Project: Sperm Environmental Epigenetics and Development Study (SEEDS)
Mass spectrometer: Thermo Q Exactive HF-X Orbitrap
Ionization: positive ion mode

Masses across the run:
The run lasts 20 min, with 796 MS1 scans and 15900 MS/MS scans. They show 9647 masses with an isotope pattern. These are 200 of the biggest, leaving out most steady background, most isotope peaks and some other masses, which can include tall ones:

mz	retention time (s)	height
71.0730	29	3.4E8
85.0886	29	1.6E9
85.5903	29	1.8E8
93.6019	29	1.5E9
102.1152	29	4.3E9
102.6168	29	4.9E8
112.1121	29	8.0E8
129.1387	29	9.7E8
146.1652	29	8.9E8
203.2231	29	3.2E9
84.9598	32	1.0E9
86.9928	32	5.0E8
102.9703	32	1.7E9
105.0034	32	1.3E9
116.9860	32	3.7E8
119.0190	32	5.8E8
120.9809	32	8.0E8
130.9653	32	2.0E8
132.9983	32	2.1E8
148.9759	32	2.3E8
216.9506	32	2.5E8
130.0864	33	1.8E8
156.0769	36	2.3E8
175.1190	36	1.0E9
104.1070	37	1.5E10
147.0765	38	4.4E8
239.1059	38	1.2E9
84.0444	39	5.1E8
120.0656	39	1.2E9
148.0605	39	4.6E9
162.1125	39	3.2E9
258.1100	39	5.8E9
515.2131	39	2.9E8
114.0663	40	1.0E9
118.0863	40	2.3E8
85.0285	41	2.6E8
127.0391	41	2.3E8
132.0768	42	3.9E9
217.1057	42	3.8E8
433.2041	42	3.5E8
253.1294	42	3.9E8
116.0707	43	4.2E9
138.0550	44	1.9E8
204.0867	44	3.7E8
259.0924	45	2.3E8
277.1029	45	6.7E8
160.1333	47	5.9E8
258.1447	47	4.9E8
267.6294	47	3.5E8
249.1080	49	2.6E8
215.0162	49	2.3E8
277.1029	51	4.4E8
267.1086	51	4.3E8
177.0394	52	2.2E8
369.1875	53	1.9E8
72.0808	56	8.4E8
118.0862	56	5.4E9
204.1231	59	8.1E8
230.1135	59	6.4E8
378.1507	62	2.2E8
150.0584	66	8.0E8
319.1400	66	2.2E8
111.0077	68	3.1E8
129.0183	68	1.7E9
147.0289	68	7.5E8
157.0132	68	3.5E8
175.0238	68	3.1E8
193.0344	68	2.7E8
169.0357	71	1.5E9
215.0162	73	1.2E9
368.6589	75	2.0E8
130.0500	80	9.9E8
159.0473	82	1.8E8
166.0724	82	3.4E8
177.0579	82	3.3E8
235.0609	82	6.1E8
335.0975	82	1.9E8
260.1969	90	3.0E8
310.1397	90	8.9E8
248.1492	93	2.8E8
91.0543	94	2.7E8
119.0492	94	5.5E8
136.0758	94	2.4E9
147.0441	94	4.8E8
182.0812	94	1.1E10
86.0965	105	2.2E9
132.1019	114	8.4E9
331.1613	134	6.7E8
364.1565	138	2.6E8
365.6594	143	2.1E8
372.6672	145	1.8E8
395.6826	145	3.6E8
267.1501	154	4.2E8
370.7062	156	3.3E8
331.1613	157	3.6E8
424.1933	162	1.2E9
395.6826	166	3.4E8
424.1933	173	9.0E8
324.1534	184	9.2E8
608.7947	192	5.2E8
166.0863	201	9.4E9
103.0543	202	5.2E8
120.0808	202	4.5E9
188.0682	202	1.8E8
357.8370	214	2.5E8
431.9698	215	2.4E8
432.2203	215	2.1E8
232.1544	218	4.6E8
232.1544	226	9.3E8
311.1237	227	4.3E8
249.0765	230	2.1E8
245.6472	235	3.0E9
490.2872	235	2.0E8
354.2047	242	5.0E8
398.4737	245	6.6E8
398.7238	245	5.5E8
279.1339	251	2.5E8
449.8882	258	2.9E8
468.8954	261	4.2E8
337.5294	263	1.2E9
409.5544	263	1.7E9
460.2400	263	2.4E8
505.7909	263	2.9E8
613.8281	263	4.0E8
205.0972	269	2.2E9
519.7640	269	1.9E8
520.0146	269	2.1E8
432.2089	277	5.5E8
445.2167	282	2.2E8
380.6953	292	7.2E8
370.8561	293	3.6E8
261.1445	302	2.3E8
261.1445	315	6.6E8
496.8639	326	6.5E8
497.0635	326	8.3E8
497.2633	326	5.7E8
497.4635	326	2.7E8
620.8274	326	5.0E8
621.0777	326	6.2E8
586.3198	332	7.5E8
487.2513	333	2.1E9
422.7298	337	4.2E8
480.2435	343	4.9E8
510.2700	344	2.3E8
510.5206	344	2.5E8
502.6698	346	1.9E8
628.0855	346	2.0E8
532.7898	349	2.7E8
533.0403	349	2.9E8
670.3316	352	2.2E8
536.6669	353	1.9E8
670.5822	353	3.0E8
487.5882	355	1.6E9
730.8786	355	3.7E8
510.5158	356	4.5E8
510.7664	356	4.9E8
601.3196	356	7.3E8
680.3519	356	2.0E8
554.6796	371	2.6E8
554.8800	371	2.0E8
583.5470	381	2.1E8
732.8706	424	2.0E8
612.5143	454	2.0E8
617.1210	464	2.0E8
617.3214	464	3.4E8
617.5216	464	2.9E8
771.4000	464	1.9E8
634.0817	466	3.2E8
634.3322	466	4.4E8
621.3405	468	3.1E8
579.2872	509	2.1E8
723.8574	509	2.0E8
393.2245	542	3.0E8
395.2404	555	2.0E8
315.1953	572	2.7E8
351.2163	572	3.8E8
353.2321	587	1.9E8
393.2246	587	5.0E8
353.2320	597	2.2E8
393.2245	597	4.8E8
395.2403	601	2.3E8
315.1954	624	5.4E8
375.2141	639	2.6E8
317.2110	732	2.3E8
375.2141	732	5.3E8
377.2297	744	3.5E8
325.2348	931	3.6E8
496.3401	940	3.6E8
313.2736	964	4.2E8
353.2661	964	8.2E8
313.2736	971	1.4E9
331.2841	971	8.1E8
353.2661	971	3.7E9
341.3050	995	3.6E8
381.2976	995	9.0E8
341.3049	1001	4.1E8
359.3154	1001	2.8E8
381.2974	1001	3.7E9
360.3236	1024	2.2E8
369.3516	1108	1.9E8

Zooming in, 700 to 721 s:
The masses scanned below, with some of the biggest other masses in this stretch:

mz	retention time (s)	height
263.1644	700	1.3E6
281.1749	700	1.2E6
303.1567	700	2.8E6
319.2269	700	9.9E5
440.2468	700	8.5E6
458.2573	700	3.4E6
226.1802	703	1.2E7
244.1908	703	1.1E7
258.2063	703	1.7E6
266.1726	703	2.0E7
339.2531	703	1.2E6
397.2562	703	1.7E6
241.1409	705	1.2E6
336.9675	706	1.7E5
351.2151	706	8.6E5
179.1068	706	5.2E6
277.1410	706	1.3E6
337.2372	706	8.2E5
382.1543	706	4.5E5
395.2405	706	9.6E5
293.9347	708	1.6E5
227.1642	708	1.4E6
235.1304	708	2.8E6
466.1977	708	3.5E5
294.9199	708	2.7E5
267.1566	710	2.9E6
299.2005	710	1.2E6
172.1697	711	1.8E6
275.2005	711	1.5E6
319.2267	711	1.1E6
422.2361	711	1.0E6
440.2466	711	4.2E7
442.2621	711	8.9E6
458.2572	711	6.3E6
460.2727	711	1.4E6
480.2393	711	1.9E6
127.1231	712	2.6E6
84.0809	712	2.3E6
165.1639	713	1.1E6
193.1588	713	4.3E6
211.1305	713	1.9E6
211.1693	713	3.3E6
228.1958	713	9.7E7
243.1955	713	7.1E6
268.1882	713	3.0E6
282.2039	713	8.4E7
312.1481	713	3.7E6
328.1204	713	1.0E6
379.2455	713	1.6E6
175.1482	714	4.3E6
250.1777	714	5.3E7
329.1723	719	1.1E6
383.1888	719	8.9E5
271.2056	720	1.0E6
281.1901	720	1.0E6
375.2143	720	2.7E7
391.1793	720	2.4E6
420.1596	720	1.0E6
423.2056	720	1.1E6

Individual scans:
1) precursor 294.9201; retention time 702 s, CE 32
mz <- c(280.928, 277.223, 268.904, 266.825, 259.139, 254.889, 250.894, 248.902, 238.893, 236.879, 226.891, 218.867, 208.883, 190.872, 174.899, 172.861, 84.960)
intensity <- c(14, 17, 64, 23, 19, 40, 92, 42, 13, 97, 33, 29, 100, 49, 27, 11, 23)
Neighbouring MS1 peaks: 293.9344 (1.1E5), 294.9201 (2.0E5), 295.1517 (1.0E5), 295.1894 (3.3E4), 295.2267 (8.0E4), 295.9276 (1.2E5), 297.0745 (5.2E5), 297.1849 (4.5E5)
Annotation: Reads as inorganic or metal-containing ion. (p = 0.80) The spectrum may be mixed.

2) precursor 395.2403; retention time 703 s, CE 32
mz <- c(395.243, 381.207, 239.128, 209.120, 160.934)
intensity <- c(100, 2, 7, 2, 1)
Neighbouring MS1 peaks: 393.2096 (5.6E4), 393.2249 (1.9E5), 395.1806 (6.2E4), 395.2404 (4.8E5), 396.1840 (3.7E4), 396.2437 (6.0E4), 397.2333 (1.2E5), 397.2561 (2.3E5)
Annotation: Tentative composition C20H36NaO6+. A better scan would help confirm this. (p = 0.80).
Assigned peaks:
  239.128 C13H19O4+
  395.243 C20H36NaO6+ (precursor)

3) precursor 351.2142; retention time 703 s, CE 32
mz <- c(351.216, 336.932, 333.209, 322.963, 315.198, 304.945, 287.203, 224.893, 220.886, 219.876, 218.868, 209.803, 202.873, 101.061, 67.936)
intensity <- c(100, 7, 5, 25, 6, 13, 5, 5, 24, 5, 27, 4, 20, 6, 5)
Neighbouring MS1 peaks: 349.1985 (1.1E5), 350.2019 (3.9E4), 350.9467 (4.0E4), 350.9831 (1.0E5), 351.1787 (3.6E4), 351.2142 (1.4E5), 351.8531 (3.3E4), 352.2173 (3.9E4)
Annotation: Tentative composition C18H32NaO5+. A better scan would help confirm this. Some main peaks are unassigned, so the spectrum may be mixed. The spectrum may be mixed.

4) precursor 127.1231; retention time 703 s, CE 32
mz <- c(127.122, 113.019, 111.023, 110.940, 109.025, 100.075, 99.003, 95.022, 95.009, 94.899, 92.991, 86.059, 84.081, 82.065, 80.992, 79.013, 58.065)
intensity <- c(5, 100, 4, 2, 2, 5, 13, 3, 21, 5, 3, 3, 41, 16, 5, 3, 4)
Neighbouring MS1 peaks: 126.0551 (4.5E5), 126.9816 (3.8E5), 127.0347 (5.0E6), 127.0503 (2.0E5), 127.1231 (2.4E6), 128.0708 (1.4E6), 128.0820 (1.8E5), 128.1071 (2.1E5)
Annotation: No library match. No confident formula. Small ions: 84.081 C5H10N+, 82.065 C5H8N+. The spectrum may be mixed.

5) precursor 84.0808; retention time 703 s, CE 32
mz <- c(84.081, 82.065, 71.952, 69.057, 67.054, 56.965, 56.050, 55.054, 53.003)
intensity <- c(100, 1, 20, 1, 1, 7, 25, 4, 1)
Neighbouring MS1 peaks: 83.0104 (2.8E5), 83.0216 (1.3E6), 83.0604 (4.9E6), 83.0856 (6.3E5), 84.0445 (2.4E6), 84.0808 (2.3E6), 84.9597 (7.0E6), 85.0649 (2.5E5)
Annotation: Composition C5H10N+; not identified further. (p = 1.00).
Assigned peaks:
  55.054 C4H7+ loss of CH3N
  56.050 C3H6N+ loss of C2H4
  67.054 C5H7+ loss of NH3
  84.081 C5H10N+ (precursor)
Structure candidates, most likely first:
  18% Prolinol, OCC1CCCN1 as [M+H-H2O]+
  10% piperidin-3-ol, OC1CCCNC1 as [M+H-H2O]+
  5% Tetrahydropyridine, C1=CNCCC1 as [M+H]+
  67% something else

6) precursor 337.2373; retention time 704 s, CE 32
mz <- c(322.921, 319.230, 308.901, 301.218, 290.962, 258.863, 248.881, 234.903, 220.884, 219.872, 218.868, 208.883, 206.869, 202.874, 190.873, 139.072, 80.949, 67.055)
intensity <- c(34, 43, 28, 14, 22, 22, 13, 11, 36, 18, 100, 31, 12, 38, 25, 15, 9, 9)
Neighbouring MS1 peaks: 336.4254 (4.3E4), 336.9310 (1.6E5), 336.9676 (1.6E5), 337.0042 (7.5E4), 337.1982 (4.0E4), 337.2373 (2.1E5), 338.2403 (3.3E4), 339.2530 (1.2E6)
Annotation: C20H33O4+; most likely C20H32O4 as [M+H]+. No structure assigned. Some main peaks are unassigned, so the spectrum may be mixed. The spectrum may be mixed.

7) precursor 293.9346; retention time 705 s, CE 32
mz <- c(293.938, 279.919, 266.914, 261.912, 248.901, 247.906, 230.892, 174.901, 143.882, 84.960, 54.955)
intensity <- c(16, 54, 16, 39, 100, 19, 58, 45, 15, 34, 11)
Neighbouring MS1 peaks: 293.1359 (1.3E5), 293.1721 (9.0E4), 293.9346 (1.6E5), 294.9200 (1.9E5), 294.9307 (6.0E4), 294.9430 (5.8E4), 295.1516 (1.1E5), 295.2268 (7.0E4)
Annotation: Reads as inorganic or metal-containing ion. (p = 0.80)

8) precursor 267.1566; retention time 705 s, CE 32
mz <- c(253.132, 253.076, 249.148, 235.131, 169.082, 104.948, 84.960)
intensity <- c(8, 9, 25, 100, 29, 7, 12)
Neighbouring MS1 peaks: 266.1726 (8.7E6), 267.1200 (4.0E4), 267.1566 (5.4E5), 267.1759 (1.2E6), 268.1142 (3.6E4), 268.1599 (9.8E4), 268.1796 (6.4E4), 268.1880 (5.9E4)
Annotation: Tentative composition C13H24NaO4+. A better scan would help confirm this. (p = 0.71) The spectrum may be mixed.
Assigned peaks:
  235.131 C12H20NaO3+ loss of CH4O

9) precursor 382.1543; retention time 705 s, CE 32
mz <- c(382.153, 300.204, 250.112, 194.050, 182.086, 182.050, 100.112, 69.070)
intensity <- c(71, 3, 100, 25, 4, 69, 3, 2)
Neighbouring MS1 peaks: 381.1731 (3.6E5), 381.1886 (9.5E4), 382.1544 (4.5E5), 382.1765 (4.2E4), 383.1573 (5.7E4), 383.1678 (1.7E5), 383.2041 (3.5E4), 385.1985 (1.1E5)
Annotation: [M+H]+ of C16H23N5O4S, probably CSc1nc(NCC=C(C)C)c2ncn(C3OC(CO)C(O)C3O)c2n1. (p = 0.77).
Assigned peaks:
  182.050 C6H8N5S+
  194.050 C7H8N5S+ loss of C9H16O4
  250.112 C11H16N5S+ loss of C5H8O4
  382.153 C16H24N5O4S+ (precursor)
Structure candidates for C16H23N5O4S [M+H]+, most likely first:
  77% CSc1nc(NCC=C(C)C)c2ncn(C3OC(CO)C(O)C3O)c2n1
  23% something else

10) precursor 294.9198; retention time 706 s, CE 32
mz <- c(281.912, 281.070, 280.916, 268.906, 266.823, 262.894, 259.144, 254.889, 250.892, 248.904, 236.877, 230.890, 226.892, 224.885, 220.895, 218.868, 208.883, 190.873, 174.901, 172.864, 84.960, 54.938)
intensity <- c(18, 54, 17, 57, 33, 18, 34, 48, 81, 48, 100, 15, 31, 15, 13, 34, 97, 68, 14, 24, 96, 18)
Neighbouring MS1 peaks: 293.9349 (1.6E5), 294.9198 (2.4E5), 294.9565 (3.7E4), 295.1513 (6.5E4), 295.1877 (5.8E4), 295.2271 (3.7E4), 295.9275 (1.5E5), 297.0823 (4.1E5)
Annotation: Reads as inorganic or metal-containing ion. (p = 0.80)

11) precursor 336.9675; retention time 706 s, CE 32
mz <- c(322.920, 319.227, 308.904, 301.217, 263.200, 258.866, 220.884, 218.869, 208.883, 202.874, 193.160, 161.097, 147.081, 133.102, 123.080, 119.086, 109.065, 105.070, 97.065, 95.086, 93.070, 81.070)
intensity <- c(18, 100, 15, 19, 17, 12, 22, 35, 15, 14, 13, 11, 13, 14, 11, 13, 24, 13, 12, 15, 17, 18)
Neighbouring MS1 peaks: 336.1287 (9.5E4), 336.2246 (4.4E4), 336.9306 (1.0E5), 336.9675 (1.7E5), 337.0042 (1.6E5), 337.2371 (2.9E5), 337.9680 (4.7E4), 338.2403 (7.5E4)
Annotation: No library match. No confident formula. Small ions: 133.102 C10H13+, 123.080 C8H11O+, 119.086 C9H11+, 109.065 C7H9O+, 105.070 C8H9+, 97.065 C6H9O+, 95.086 C7H11+, 93.070 C7H9+, 81.070 C6H9+. The spectrum may be mixed.

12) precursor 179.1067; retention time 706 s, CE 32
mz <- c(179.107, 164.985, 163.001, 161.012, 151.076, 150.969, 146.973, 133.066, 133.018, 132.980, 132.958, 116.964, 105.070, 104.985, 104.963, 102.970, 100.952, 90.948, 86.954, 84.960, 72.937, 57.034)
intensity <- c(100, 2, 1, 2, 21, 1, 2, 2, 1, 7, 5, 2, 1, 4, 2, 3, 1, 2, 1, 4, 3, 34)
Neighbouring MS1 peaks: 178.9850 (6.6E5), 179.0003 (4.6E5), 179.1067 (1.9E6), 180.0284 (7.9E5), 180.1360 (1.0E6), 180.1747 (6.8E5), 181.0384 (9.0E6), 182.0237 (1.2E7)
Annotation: C11H15O2+; most likely C11H14O2 as [M+H]+. No structure assigned. (p = 0.90) The spectrum may be mixed.
Assigned peaks:
  57.034 C3H5O+ loss of C8H10O
  105.070 C8H9+ loss of C3H6O2
  133.066 C9H9O+ loss of C2H6O
  151.076 C9H11O2+ loss of C2H4
  179.107 C11H15O2+ (precursor)
Structure candidates for C11H14O2 [M+H]+, most likely first:
  19% 1-(4-ethoxyphenyl)propan-1-one, CCOc1ccc(C(=O)CC)cc1
  81% something else

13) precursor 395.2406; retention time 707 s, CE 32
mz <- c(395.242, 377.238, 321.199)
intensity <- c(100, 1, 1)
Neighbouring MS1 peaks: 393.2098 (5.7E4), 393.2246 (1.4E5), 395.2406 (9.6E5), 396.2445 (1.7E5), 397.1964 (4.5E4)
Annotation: Tentative composition C20H36NaO6+. A better scan would help confirm this.

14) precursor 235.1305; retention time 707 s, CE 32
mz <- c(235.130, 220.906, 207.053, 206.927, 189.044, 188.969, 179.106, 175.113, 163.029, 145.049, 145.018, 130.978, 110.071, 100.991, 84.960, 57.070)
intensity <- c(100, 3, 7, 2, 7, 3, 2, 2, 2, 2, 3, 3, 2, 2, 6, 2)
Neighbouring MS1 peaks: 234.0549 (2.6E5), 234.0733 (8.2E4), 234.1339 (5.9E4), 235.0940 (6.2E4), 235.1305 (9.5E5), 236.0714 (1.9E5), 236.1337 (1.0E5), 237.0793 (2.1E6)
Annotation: Tentative composition C12H20NaO3+. The call may need more than this one scan.

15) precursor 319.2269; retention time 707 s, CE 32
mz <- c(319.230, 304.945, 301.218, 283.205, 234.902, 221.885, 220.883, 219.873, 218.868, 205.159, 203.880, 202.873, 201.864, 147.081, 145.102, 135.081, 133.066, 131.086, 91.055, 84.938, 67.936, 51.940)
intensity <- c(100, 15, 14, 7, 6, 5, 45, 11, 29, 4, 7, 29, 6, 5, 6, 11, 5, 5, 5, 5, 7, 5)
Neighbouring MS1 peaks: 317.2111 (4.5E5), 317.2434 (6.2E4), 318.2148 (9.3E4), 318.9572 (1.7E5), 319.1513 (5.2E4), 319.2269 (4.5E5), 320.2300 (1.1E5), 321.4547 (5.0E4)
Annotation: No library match. No confident formula. Small ions: 131.086 C10H11+.

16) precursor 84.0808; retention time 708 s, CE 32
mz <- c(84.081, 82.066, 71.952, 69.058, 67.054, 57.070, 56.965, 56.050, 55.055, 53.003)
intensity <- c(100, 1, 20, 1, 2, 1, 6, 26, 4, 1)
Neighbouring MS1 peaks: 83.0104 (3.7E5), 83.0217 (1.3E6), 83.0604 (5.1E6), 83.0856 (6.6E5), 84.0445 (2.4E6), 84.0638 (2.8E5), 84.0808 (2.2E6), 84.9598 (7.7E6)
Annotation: Composition C5H10N+; not identified further. (p = 1.00).
Assigned peaks:
  55.055 C4H7+ loss of CH3N
  56.050 C3H6N+ loss of C2H4
  67.054 C5H7+ loss of NH3
  84.081 C5H10N+ (precursor)
Structure candidates, most likely first:
  18% Prolinol, OCC1CCCN1 as [M+H-H2O]+
  10% piperidin-3-ol, OC1CCCNC1 as [M+H-H2O]+
  5% Tetrahydropyridine, C1=CNCCC1 as [M+H]+
  67% something else

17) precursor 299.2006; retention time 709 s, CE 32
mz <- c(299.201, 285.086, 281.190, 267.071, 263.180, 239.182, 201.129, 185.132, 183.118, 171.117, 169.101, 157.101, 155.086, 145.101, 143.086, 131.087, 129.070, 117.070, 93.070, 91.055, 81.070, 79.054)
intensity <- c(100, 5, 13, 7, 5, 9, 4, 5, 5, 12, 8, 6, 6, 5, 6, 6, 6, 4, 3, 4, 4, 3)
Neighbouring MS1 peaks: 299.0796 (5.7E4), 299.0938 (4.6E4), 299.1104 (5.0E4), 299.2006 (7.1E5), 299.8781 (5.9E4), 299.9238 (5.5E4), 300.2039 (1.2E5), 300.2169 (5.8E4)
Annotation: Composition C20H27O2+; not identified further. (p = 1.00).
Assigned peaks:
  79.054 C6H7+
  81.070 C6H9+
  91.055 C7H7+
  93.070 C7H9+
  117.070 C9H9+ loss of C11H18O2
  129.070 C10H9+ loss of C10H18O2
  131.087 C10H11+ loss of C10H16O2
  143.086 C11H11+ loss of C9H16O2
  145.101 C11H13+ loss of C9H14O2
  155.086 C12H11+ loss of C8H16O2
  157.101 C12H13+ loss of C8H14O2
  169.101 C13H13+ loss of C7H14O2
  171.117 C13H15+ loss of C7H12O2
  183.118 C14H15+ loss of C6H12O2
  185.132 C14H17+ loss of C6H10O2
  263.180 C20H23+ loss of 2 H2O
  281.190 C20H25O+ loss of H2O
  299.201 C20H27O2+ (precursor)

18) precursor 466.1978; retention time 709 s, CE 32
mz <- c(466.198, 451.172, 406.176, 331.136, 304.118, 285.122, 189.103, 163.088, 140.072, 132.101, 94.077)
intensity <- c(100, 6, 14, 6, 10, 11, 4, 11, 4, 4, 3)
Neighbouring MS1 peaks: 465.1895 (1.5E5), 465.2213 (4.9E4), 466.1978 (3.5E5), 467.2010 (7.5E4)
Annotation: Tentative composition C25H28N3O6+. The call may need more than this one scan. (p = 0.51).
Assigned peaks:
  163.088 C9H11N2O+
  189.103 C11H13N2O+
  304.118 C16H18NO5+ loss of C9H10N2O
  406.176 C23H24N3O4+ loss of C2H4O2
  451.172 C24H25N3O6+•
  466.198 C25H28N3O6+ (precursor)
Structure candidates for C25H27N3O6 [M+H]+, most likely first:
  11% Uroerythrin, C=CC1=C(C)C(=O)N=C1C=c1[nH]c(=Cc2[nH]c(O)c(C)c2CCC(=O)O)c(CCC(=O)O)c1C
  10% C=CC1=C(C)C(=Cc2[nH]c(C=C3NC(=O)C(C)=C3CCC(=O)O)c(CCC(=O)O)c2C)NC1=O
  79% something else

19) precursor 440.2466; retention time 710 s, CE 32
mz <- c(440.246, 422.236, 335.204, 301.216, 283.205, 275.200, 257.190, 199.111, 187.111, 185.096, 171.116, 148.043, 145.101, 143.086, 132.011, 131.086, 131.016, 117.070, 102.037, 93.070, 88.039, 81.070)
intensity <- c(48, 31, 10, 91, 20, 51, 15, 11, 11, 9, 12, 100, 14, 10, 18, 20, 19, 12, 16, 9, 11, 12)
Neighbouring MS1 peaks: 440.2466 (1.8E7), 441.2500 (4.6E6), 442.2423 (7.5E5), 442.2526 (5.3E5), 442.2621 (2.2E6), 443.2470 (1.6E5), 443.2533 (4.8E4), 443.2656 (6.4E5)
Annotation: Composition C23H38NO5S+; not identified further. (p = 0.99).
Assigned peaks:
  81.070 C6H9+
  88.039 C3H6NO2+
  93.070 C7H9+
  102.037 C4H8NS+
  117.070 C9H9+
  131.016 C5H7O2S+
  131.086 C10H11+
  132.011 C4H6NO2S+
  143.086 C11H11+
  145.101 C11H13+
  148.043 C5H10NO2S+
  171.116 C13H15+
  185.096 C13H13O+
  187.111 C13H15O+
  199.111 C14H15O+
  257.190 C18H25O+ loss of C5H13NO4S
  275.200 C18H27O2+ loss of C5H11NO3S
  283.205 C20H27O+
  301.216 C20H29O2+ loss of C3H9NO3S
  335.204 C20H31O2S+ loss of C3H7NO3
  422.236 C23H36NO4S+ loss of H2O
  440.246 C23H38NO5S+ (precursor)

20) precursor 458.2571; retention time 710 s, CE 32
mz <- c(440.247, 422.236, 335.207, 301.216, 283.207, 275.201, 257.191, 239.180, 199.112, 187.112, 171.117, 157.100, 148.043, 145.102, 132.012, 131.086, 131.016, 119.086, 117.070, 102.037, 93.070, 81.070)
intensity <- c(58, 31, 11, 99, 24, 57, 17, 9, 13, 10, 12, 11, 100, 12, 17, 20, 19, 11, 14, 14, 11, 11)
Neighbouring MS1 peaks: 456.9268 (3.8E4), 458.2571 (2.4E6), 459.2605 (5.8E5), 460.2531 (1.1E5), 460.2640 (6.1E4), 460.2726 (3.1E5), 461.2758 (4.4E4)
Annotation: C23H40NO6S+; most likely C23H39NO6S as [M+H]+. No structure assigned. (p = 0.86).
Assigned peaks:
  81.070 C6H9+
  93.070 C7H9+
  102.037 C4H8NS+
  117.070 C9H9+
  119.086 C9H11+
  131.016 C5H7O2S+
  131.086 C10H11+
  132.012 C4H6NO2S+
  145.102 C11H13+
  148.043 C5H10NO2S+
  157.100 C12H13+
  171.117 C13H15+
  187.112 C13H15O+
  199.112 C14H15O+
  239.180 C18H23+
  257.191 C18H25O+
  275.201 C18H27O2+ loss of C5H13NO4S
  283.207 C20H27O+
  301.216 C20H29O2+
  422.236 C23H36NO4S+ loss of 2 H2O
  440.247 C23H38NO5S+ loss of H2O
Structure candidates for C23H39NO6S [M+H]+, most likely first:
  10% eLTB3, CCCCCC=CCC(O)CC=CC=CC(SCC(N)C(=O)O)C(O)CCCC(=O)O
  90% something else

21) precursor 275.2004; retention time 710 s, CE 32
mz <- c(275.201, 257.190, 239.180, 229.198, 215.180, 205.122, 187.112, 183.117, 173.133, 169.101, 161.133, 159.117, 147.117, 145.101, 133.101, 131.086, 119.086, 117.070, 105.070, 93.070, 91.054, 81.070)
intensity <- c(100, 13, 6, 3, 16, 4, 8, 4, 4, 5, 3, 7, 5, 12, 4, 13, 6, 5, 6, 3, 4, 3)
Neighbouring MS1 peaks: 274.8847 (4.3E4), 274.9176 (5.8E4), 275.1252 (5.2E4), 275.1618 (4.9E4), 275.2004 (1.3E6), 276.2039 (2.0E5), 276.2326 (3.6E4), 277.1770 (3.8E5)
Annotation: Comes out with scan 20, which has this ion among its fragments, so it may be a piece formed before the scan. Without that clue: Composition C18H27O2+; not identified further. (p = 1.00).
Assigned peaks:
  81.070 C6H9+ loss of C12H18O2
  91.054 C7H7+ loss of C11H20O2
  93.070 C7H9+ loss of C11H18O2
  105.070 C8H9+ loss of C10H18O2
  117.070 C9H9+ loss of C9H18O2
  119.086 C9H11+ loss of C9H16O2
  131.086 C10H11+ loss of C8H16O2
  133.101 C10H13+ loss of C8H14O2
  145.101 C11H13+ loss of C7H14O2
  147.117 C11H15+ loss of C7H12O2
  159.117 C12H15+ loss of C6H12O2
  161.133 C12H17+ loss of C6H10O2
  173.133 C13H17+ loss of C5H10O2
  187.112 C13H15O+ loss of C5H12O
  205.122 C13H17O2+ loss of C5H10
  215.180 C16H23+ loss of C2H4O2
  239.180 C18H23+ loss of 2 H2O
  257.190 C18H25O+ loss of H2O
  275.201 C18H27O2+ (precursor)

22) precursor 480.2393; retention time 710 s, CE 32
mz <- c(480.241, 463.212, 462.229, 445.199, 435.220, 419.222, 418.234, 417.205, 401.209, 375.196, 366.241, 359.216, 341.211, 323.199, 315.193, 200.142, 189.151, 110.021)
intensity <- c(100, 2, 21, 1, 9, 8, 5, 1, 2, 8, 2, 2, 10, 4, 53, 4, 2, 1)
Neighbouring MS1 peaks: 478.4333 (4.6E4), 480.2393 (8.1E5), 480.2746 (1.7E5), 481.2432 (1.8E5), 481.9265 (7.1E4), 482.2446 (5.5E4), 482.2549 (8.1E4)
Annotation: Comes out with scan 20, and together they fit one molecule, C23H39NO6S, as [M+H]+ there and [M+Na]+ here. The ion is then C23H39NNaO6S+.
Assigned peaks:
  200.142 C12H19NNa+
  315.193 C18H28NaO3+ loss of C5H11NO3S
  341.211 C22H29O3+
  375.196 C20H32NaO3S+ loss of C3H7NO3
  419.222 C22H36NaO4S+ loss of CH3NO2
  435.220 C22H36NaO5S+ loss of CH3NO
  462.229 C23H37NNaO5S+ loss of H2O
  480.241 C23H39NNaO6S+ (precursor)

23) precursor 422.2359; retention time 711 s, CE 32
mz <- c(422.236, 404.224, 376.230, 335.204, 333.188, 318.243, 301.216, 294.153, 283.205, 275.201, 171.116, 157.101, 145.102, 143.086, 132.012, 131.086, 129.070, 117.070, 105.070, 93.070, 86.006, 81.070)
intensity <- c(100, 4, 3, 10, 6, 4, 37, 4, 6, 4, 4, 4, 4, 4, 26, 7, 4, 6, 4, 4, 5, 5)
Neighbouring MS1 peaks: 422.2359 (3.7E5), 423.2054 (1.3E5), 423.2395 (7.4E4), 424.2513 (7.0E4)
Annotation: Comes out with scan 20, and together they fit one molecule, C23H39NO6S, as [M+H]+ there and [M+H-2H2O]+ here. The ion is then C23H36NO4S+.
Assigned peaks:
  81.070 C6H9+
  86.006 C3H4NS+
  93.070 C7H9+
  105.070 C8H9+
  117.070 C9H9+
  129.070 C10H9+
  131.086 C10H11+
  132.012 C4H6NO2S+
  143.086 C11H11+
  145.102 C11H13+
  157.101 C12H13+
  171.116 C13H15+
  275.201 C18H27O2+ loss of C5H9NO2S
  283.205 C20H27O+ loss of C3H9NO3S
  294.153 C16H24NO2S+ loss of C7H12O2
  301.216 C20H29O2+ loss of C3H7NO2S
  318.243 C20H32NO2+ loss of C3H4O2S
  333.188 C20H29O2S+ loss of C3H7NO2
  335.204 C20H31O2S+ loss of C3H5NO2
  376.230 C22H34NO2S+ loss of CH2O2
  422.236 C23H36NO4S+ (precursor)

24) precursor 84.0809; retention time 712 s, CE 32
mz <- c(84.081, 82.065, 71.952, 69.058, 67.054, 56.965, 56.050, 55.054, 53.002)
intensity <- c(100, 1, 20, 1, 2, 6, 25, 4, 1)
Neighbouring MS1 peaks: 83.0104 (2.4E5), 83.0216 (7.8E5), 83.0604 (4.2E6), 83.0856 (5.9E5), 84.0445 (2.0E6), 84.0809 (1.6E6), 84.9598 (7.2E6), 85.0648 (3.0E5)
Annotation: Composition C5H10N+; not identified further. (p = 1.00).
Assigned peaks:
  55.054 C4H7+ loss of CH3N
  56.050 C3H6N+ loss of C2H4
  67.054 C5H7+ loss of NH3
  84.081 C5H10N+ (precursor)
Structure candidates, most likely first:
  18% Prolinol, OCC1CCCN1 as [M+H-H2O]+
  10% piperidin-3-ol, OC1CCCNC1 as [M+H-H2O]+
  5% Tetrahydropyridine, C1=CNCCC1 as [M+H]+
  67% something else

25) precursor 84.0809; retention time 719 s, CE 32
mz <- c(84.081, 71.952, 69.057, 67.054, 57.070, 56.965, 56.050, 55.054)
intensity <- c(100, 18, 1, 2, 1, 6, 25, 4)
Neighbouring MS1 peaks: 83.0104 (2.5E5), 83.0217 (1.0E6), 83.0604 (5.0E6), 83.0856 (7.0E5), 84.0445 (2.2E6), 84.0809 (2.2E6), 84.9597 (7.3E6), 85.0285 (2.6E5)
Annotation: Composition C5H10N+; not identified further. (p = 1.00).
Assigned peaks:
  55.054 C4H7+ loss of CH3N
  56.050 C3H6N+ loss of C2H4
  67.054 C5H7+ loss of NH3
  84.081 C5H10N+ (precursor)
Structure candidates, most likely first:
  19% Prolinol, OCC1CCCN1 as [M+H-H2O]+
  10% piperidin-3-ol, OC1CCCNC1 as [M+H-H2O]+
  5% Tetrahydropyridine, C1=CNCCC1 as [M+H]+
  66% something else

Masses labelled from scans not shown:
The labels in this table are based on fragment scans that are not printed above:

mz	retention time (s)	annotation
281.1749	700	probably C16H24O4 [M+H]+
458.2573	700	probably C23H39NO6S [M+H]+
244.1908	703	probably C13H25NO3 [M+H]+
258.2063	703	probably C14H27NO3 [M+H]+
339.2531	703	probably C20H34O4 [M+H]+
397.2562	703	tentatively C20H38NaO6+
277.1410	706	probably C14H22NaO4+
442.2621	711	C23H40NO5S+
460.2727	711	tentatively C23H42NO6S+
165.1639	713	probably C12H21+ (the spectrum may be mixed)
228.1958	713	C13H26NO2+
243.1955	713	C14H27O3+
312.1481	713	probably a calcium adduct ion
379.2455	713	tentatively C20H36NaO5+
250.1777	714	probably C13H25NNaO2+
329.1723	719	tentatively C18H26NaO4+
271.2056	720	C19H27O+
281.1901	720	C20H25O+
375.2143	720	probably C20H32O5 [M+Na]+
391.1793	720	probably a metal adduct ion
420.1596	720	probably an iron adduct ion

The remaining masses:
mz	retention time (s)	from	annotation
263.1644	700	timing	probably [M+H-H2O]+ of the molecule that gives 281.1749 (C16H24O4)
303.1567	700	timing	probably [M+Na]+ of the molecule that gives 281.1749 (C16H24O4)
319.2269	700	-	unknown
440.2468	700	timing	probably [M+H-H2O]+ of the molecule that gives 458.2573 (C23H39NO6S)
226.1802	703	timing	probably [M+H-H2O]+ of the molecule that gives 244.1908 (C13H25NO3)
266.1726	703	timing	probably [M+Na]+ of the molecule that gives 244.1908 (C13H25NO3)
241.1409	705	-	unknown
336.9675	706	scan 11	unknown
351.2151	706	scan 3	tentatively C18H32NaO5+ (the spectrum may be mixed)
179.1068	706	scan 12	probably C11H14O2 [M+H]+ (the spectrum may be mixed)
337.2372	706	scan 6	probably C20H32O4 [M+H]+ (the spectrum may be mixed)
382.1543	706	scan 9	likely CSc1nc(NCC=C(C)C)c2ncn(C3OC(CO)C(O)C3O)c2n1, C16H23N5O4S [M+H]+
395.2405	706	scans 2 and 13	tentatively C20H36NaO6+
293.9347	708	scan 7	probably an inorganic or metal-containing ion
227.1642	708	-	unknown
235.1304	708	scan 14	tentatively C12H20NaO3+
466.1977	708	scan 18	tentatively C25H28N3O6+
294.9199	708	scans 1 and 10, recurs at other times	probably an inorganic or metal-containing ion (perhaps background, or a peak's tail)
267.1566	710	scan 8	tentatively C13H24NaO4+ (the spectrum may be mixed)
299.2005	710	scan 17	C20H27O2+
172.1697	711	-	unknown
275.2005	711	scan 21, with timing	C18H27O2+, probably an in-source fragment of the molecule that gives 458.2572 (C23H39NO6S)
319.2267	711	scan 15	unknown
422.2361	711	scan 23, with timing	probably [M+H-2H2O]+ of the molecule that gives 458.2572 (C23H39NO6S)
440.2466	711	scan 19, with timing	probably [M+H-H2O]+ of the molecule that gives 458.2572 (C23H39NO6S)
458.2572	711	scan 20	probably C23H39NO6S [M+H]+
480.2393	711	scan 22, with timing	probably [M+Na]+ of the molecule that gives 458.2572 (C23H39NO6S)
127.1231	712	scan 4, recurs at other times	unknown (perhaps background, or a peak's tail)
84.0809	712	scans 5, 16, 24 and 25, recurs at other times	C5H10N+ (perhaps background, or a peak's tail)
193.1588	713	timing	probably [M+H-H2O]+ of the molecule that gives 228.1958 (C13H22O2)
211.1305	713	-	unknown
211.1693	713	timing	probably [M+H]+ of the molecule that gives 228.1958 (C13H22O2)
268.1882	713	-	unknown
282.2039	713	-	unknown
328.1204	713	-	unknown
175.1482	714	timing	probably [M+H-2H2O]+ of the molecule that gives 228.1958 (C13H22O2)
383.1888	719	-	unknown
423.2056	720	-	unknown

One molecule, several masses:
- At 700 s, 2 masses probably come from one molecule, C23H39NO6S: 458.2573 [M+H]+ and 440.2468 [M+H-H2O]+.
- At 700 s, 3 masses probably come from one molecule, C16H24O4: 281.1749 [M+H]+, 303.1567 [M+Na]+ and 263.1644 [M+H-H2O]+.
- At 703 s, 3 masses probably come from one molecule, C13H25NO3: 244.1908 [M+H]+, 266.1726 [M+Na]+ and 226.1802 [M+H-H2O]+.
- At 711 s, 5 masses probably come from one molecule, C23H39NO6S: 458.2572 [M+H]+, 480.2393 [M+Na]+, 440.2466 [M+H-H2O]+, 422.2361 [M+H-2H2O]+ and 275.2005 fragment.
- At 713 s, 4 masses probably come from one molecule, C13H22O2: 228.1958 [M+NH4]+, 211.1693 [M+H]+, 193.1588 [M+H-H2O]+ and 175.1482 [M+H-2H2O]+.